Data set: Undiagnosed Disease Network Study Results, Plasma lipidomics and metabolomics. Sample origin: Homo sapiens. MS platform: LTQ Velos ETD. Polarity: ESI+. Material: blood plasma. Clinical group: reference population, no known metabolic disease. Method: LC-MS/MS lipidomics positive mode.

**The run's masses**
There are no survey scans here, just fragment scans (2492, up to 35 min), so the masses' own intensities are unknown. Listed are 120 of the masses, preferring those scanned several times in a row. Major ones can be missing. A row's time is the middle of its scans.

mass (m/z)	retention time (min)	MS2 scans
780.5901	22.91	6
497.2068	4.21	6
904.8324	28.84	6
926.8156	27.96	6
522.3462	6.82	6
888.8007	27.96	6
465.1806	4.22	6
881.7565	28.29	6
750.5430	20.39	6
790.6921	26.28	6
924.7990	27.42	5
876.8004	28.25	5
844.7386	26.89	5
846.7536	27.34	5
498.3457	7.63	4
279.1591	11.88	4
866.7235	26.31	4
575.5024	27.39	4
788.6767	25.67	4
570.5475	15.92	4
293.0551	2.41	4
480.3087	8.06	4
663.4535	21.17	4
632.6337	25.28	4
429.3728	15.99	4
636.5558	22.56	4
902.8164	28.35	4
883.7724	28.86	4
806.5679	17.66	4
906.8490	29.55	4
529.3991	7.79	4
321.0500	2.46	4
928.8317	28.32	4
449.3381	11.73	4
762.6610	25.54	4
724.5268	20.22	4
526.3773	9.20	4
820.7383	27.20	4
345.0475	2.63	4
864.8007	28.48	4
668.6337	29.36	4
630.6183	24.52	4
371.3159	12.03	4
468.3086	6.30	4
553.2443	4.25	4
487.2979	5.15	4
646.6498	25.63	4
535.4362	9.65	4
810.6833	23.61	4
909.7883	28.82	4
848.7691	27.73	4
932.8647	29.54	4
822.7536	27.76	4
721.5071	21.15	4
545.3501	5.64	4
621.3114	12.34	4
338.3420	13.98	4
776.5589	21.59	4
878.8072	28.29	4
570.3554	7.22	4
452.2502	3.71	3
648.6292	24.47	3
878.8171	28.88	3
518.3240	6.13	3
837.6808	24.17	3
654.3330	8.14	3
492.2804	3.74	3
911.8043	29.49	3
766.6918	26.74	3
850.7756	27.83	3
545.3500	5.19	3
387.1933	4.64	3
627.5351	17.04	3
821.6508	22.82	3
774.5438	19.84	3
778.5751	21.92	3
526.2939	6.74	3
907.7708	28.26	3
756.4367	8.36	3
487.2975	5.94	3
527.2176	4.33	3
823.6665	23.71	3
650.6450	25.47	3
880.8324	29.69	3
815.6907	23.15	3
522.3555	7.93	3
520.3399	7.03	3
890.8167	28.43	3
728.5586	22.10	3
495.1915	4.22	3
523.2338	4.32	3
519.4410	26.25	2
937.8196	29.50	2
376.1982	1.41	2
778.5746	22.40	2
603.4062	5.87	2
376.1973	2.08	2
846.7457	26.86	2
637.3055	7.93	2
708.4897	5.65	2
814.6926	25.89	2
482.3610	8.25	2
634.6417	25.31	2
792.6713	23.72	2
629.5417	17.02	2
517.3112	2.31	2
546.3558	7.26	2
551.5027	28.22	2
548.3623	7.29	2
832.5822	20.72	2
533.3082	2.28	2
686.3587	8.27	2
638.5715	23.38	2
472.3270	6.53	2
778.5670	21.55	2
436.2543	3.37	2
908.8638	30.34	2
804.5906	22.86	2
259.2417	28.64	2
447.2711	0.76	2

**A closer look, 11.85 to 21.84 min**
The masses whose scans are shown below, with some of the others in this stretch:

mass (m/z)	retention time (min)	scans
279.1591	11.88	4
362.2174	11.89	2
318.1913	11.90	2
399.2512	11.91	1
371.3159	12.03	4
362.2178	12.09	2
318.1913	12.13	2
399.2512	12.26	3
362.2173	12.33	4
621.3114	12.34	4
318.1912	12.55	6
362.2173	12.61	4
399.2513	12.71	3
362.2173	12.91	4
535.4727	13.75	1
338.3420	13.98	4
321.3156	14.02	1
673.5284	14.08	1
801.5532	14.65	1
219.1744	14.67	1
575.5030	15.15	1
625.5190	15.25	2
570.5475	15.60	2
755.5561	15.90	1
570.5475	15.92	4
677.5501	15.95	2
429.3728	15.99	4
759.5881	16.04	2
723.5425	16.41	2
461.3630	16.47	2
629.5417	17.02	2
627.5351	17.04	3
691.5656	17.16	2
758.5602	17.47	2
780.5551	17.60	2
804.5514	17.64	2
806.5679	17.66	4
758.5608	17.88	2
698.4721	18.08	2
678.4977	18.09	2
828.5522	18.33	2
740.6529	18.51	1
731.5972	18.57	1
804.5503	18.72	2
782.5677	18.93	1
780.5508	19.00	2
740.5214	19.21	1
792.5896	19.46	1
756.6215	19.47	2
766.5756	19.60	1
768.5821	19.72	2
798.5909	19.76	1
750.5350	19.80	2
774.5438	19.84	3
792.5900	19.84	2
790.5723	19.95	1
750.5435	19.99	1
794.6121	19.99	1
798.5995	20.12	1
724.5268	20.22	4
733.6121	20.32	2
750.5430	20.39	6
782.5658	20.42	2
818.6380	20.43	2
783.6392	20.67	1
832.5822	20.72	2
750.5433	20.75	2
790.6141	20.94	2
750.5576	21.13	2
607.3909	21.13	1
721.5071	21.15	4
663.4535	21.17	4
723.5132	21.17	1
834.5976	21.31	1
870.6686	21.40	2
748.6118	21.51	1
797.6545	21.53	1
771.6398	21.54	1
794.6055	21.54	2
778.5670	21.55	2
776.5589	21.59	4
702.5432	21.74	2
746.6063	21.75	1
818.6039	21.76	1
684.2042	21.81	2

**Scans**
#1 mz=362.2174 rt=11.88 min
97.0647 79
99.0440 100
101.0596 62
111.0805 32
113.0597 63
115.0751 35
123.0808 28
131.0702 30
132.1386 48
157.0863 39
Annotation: The ion is C17H32NO7+. Confidence 0.97.

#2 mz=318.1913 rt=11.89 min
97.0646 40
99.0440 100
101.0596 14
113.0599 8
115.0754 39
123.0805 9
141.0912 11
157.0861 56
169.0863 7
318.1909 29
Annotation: The ion is C15H28NO6+. Confidence 0.99.

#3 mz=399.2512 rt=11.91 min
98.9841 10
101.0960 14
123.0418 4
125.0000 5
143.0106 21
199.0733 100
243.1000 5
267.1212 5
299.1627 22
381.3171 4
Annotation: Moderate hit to Tri(butoxyethyl)phosphate, CCCCOCCOP(=O)(OCCOCCCC)OCCOCCCC; C18H39O7P as [M+H]+. The formula is firmer than the structure. Compound class: Organic acids and derivatives > Organic phosphoric acids and derivatives.

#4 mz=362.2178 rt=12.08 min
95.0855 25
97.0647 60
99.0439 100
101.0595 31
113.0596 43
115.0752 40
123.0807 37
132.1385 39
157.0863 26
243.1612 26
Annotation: Assigned product ions: 115.0752 C6H11O2+, 113.0596 C6H9O2+, 99.0439 C5H7O2+, 97.0647 C6H9O+. The ion is C17H32NO7+. Confidence 0.97.

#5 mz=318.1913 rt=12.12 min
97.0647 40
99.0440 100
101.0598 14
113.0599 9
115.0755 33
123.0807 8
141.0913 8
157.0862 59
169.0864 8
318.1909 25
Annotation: Assigned product ions: 157.0862 C8H13O3+, 99.0440 C5H7O2+, 97.0647 C6H9O+. The ion is C15H28NO6+. Confidence 0.99.

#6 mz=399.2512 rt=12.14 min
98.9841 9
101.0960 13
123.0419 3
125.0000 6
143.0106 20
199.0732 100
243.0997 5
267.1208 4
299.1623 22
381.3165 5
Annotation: Fragments: 299.1623 C12H28O6P+, 199.0732 C6H16O5P+, 143.0106 C2H8O5P+. Tentative: Tri(butoxyethyl)phosphate (C18H39O7P, [M+H]+), CCCCOCCOP(=O)(OCCOCCCC)OCCOCCCC, or a close isomer. Belongs to Organic phosphoric acids and derivatives.

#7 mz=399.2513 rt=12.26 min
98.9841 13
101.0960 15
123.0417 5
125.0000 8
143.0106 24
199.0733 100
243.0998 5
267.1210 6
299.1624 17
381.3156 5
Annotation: [M+H]+ of C18H39O7P. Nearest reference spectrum Tri(butoxyethyl)phosphate, CCCCOCCOP(=O)(OCCOCCCC)OCCOCCCC; the fit is partial, so an isomer is as likely. Class: Organic acids and derivatives > Organic phosphoric acids and derivatives.

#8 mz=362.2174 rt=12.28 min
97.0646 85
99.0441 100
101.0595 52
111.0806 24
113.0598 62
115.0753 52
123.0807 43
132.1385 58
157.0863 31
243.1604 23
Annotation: Assigned ions: 99.0441 C5H7O2+, 97.0646 C6H9O+. The ion is C17H32NO7+. Confidence 0.97.

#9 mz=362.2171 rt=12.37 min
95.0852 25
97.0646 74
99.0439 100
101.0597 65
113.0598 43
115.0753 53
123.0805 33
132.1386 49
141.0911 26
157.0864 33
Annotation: The ion is C17H32NO7+. Confidence 0.97.

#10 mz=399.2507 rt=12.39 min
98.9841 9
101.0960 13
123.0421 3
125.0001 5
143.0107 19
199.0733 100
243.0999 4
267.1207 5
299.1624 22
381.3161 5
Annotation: Assigned ions: 299.1624 C12H28O6P+, 199.0733 C6H16O5P+, 143.0107 C2H8O5P+. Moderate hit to Tri(butoxyethyl)phosphate, C(C)CCOCCOP(=O)(OCCOCCCC)OCCOCCCC; C18H39O7P as [M+H]+. The formula is firmer than the structure. Compound class: Organic acids and derivatives > Organic phosphoric acids and derivatives.

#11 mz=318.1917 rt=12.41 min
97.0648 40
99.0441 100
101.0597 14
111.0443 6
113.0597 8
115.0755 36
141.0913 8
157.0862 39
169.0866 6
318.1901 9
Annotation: Fragment formulas: 99.0441 C5H7O2+, 97.0648 C6H9O+. Ion C15H28NO6+, likely [M+NH4]+ of C15H24O6; structure open. Confidence 0.93.

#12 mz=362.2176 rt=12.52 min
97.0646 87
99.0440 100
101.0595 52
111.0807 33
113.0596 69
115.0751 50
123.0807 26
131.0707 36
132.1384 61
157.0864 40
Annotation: Assigned product ions: 99.0440 C5H7O2+, 97.0646 C6H9O+. The ion is C17H32NO7+. Confidence 0.97.

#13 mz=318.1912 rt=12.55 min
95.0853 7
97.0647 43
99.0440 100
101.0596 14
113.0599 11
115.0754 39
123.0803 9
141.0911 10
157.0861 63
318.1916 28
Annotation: The ion is C15H28NO6+. Confidence 0.99.

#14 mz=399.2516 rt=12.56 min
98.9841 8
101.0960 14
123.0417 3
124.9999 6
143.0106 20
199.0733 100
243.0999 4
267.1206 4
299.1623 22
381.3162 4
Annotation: Peaks explained: 299.1623 C12H28O6P+, 199.0733 C6H16O5P+. Formula C18H39O7P, ion [M+H]+. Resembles Tri(butoxyethyl)phosphate (O=P(OCCOCCCC)(OCCOCCCC)OCCOCCCC) but not peak for peak; possibly an isomer. Compound class: Organic phosphoric acids and derivatives.

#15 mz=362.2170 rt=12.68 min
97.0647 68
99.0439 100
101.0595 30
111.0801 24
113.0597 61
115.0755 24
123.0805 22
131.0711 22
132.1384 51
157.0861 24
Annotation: The ion is C17H32NO7+. Confidence 0.97.

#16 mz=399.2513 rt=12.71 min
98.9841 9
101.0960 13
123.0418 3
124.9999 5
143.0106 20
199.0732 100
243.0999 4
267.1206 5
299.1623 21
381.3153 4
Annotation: Tentative: Tri(butoxyethyl)phosphate (C18H39O7P, [M+H]+), CCCCOCCOP(=O)(OCCOCCCC)OCCOCCCC, or a close isomer. Belongs to Organic acids and derivatives / Organic phosphoric acids and derivatives.

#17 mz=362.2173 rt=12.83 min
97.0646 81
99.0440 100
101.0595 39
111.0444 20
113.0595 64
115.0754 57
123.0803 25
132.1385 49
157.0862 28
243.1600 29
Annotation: The ion is C17H32NO7+. Confidence 0.97.

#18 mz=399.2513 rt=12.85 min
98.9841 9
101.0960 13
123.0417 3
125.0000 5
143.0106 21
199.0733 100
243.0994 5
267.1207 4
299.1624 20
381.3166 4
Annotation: Fragment formulas: 299.1624 C12H28O6P+, 199.0733 C6H16O5P+, 143.0106 C2H8O5P+, 125.0000 C2H6O4P+. Level 3: C18H39O7P | [M+H]+ | Tri(butoxyethyl)phosphate or isomer | P(=O)(OCCOCCCC)(OCCOCCCC)OCCOCCCC. Class: Organic phosphoric acids and derivatives.

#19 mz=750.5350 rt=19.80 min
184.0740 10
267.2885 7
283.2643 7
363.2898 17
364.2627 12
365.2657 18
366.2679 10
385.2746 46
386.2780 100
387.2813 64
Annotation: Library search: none. Formula: undetermined.

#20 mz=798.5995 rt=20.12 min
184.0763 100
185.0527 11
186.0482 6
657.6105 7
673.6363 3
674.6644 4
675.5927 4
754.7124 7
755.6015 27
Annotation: Assigned ions: 675.5927 C43H79O5+, 184.0763 C12H10NO+. Ion C45H85NO8P+, likely [M+H]+ of C45H84NO8P; structure open. Confidence 0.98. Likely class: Glycerophospholipids.

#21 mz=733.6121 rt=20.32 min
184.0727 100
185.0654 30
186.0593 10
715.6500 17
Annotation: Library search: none. Ranked ion formulas (unconfirmed): C42H86O7P+, score 0.12.

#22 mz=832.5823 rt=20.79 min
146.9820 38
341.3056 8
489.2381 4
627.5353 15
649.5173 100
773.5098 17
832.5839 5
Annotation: Assigned ions: 773.5098 C43H75NaO8P+, 146.9820 C2H5NaO4P+. Tentatively the lipid PC 38:4 (C46H84NO8P, [M+Na]+). Confidence 0.50.

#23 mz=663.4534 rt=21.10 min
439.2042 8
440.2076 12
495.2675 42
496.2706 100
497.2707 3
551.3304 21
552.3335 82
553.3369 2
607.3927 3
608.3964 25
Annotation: Assigned ions: 551.3304 C34H48O4P+, 495.2675 C30H40O4P+, 439.2042 C26H32O4P+. [M+H]+ of C42H63O4P, probably Tris(2,4-di-tert-butylphenyl)phosphate, CC(C)(C)c1ccc(OP(=O)(Oc2ccc(C(C)(C)C)cc2C(C)(C)C)Oc2ccc(C(C)(C)C)cc2C(C)(C)C)c(C(C)(C)C)c1.

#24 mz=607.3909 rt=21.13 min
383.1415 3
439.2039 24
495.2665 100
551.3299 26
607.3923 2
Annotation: Fragments: 551.3299 C34H48O4P+, 495.2665 C30H40O4P+, 439.2039 C26H32O4P+. Ion C38H56O4P+, likely [M+H]+ of C38H55O4P; structure open. Confidence 0.88. Likely class: Organic phosphoric acids and derivatives.
Candidates for C38H55O4P [M+H]+, with the chance of each:
  0.16 CC(C)(C)c1ccc(OP(=O)(Oc2ccc(C(C)(C)C)cc2C(C)(C)C)Oc2ccc(C(C)(C)C)cc2C(C)(C)C)cc1 (in silico)
  0.04 (2-tert-butylphenyl) bis(2,4-ditert-butylphenyl) phosphate, CC(C)(C)c1ccc(OP(=O)(Oc2ccccc2C(C)(C)C)Oc2ccc(C(C)(C)C)cc2C(C)(C)C)c(C(C)(C)C)c1
  0.80 other

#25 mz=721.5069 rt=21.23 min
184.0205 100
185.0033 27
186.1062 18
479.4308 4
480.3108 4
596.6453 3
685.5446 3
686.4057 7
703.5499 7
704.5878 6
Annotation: Best ion formula, uncertain: C38H73O12+. This scan alone may not settle the call.

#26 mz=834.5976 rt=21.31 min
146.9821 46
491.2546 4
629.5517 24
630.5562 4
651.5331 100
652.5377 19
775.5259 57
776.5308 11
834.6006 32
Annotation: Best ion formula, uncertain: C46H86NNaO8P+. Confidence 0.59. Likely class: Glycerophospholipids.

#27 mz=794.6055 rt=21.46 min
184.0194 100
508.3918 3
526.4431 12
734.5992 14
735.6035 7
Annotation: Best ion formula, uncertain: C46H85NO7P+. Some main peaks are unassigned, so the spectrum may be mixed.

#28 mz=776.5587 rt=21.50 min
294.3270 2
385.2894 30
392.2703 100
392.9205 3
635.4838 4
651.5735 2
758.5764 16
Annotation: Best ion formula, uncertain: C45H79NO7P+. Confidence 0.83. Likely class: Glycerophospholipids. This scan alone may not settle the call.

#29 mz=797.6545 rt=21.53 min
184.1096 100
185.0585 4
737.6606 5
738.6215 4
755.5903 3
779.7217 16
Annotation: Likely the lipid SM 41:3;O2 (C46H89N2O6P, [M+H]+). This scan alone may not settle the call. Confidence 0.74.

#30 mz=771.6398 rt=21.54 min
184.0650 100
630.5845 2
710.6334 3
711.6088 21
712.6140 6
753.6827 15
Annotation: Tentatively the lipid SM 39:2;O2 (C44H87N2O6P, [M+H]+). This scan alone may not settle the call. Confidence 0.54.

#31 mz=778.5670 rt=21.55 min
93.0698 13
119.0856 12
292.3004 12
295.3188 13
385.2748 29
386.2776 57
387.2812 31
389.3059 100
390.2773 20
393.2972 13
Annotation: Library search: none. Formula: undetermined. Small ions: 119.0856 C9H11+, 93.0698 C7H9+.

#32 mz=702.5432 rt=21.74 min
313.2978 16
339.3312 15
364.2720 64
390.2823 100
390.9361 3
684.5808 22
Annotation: Best ion formula, uncertain: C39H77NO7P+. This scan alone may not settle the call.

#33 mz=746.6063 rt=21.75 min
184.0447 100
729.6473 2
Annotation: The ion is C42H85NO7P+.

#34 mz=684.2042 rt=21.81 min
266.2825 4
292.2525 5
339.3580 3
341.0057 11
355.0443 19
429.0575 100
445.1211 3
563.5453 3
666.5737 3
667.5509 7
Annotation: Likely siloxane background ion. This scan alone may not settle the call. Confidence 0.93.

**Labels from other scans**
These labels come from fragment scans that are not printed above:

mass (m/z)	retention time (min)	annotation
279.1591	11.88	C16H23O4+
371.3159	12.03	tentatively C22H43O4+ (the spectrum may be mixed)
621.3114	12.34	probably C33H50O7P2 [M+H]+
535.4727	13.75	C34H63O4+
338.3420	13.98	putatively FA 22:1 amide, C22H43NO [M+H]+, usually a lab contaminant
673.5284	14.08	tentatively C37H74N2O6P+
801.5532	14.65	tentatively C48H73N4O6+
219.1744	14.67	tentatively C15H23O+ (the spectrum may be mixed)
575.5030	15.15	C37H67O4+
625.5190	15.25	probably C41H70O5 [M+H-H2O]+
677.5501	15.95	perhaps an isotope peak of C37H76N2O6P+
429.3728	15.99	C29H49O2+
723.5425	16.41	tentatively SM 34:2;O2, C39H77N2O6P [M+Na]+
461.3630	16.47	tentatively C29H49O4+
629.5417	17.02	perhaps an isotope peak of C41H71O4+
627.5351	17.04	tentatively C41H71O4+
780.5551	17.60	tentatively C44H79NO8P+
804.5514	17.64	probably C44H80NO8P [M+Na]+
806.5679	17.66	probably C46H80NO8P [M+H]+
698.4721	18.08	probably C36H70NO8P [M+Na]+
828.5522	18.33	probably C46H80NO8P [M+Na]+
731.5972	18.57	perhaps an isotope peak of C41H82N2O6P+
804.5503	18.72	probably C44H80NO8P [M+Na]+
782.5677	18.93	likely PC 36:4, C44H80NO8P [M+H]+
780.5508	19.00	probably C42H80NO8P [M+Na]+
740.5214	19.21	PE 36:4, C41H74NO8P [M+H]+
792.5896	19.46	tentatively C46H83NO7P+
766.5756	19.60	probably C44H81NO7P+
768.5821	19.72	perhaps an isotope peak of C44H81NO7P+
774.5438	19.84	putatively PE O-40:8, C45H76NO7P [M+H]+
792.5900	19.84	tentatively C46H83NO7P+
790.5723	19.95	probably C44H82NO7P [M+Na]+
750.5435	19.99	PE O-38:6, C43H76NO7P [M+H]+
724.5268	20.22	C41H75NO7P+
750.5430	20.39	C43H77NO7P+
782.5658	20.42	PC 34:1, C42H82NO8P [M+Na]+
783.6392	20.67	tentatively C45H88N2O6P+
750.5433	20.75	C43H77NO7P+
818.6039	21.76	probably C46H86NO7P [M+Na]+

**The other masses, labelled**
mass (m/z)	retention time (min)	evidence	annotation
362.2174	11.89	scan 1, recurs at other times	C17H32NO7+ (perhaps background, or a peak's tail)
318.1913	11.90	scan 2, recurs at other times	C15H28NO6+ (perhaps background, or a peak's tail)
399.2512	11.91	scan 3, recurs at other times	tentatively Tri(butoxyethyl)phosphate or an isomer, C18H39O7P [M+H]+, usually a lab contaminant (perhaps background, or a peak's tail)
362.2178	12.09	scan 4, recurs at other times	C17H32NO7+ (perhaps background, or a peak's tail)
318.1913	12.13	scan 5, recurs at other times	C15H28NO6+ (perhaps background, or a peak's tail)
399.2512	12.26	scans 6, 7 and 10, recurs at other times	tentatively Tri(butoxyethyl)phosphate or an isomer, C18H39O7P [M+H]+, usually a lab contaminant (perhaps background, or a peak's tail)
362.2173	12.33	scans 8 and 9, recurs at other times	C17H32NO7+ (perhaps background, or a peak's tail)
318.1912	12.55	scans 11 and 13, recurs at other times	probably C15H24O6 [M+NH4]+ (perhaps background, or a peak's tail)
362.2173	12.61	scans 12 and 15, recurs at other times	C17H32NO7+ (perhaps background, or a peak's tail)
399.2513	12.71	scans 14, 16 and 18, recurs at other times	tentatively Tri(butoxyethyl)phosphate or an isomer, C18H39O7P [M+H]+, usually a lab contaminant (perhaps background, or a peak's tail)
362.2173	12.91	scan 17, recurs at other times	C17H32NO7+ (perhaps background, or a peak's tail)
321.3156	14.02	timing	probably [M+H-NH3]+ of the molecule that gives 338.3420 (putatively FA 22:1 amide), usually a lab contaminant
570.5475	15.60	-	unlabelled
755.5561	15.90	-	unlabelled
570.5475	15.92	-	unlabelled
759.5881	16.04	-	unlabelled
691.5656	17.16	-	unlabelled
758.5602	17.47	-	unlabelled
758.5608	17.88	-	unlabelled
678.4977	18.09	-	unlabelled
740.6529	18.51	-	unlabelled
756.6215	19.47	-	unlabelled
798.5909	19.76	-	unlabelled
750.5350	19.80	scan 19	unlabelled
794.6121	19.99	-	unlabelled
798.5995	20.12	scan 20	probably C45H84NO8P [M+H]+
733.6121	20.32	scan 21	unlabelled
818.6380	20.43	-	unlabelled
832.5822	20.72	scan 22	tentatively PC 38:4, C46H84NO8P [M+Na]+
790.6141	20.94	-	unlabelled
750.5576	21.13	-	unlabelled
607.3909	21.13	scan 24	probably C38H55O4P [M+H]+
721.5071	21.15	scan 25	tentatively C38H73O12+
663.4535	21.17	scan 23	likely Tris(2,4-di-tert-butylphenyl)phosphate, C42H63O4P [M+H]+, usually a lab contaminant
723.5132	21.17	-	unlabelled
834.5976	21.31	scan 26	tentatively C46H86NNaO8P+
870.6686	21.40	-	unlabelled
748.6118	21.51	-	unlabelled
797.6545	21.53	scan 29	likely SM 41:3;O2, C46H89N2O6P [M+H]+
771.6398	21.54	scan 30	tentatively SM 39:2;O2, C44H87N2O6P [M+H]+
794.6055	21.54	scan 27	tentatively C46H85NO7P+ (the spectrum may be mixed)
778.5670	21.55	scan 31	unlabelled
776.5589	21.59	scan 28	tentatively C45H79NO7P+
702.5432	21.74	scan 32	tentatively C39H77NO7P+
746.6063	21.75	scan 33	probably C42H85NO7P+
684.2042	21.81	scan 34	probably a siloxane background ion

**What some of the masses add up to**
- At 13.98 min, 2 masses probably come from one molecule, putatively FA 22:1 amide (C22H43NO), usually a lab contaminant: 338.3420 [M+H]+ and 321.3156 [M+H-NH3]+.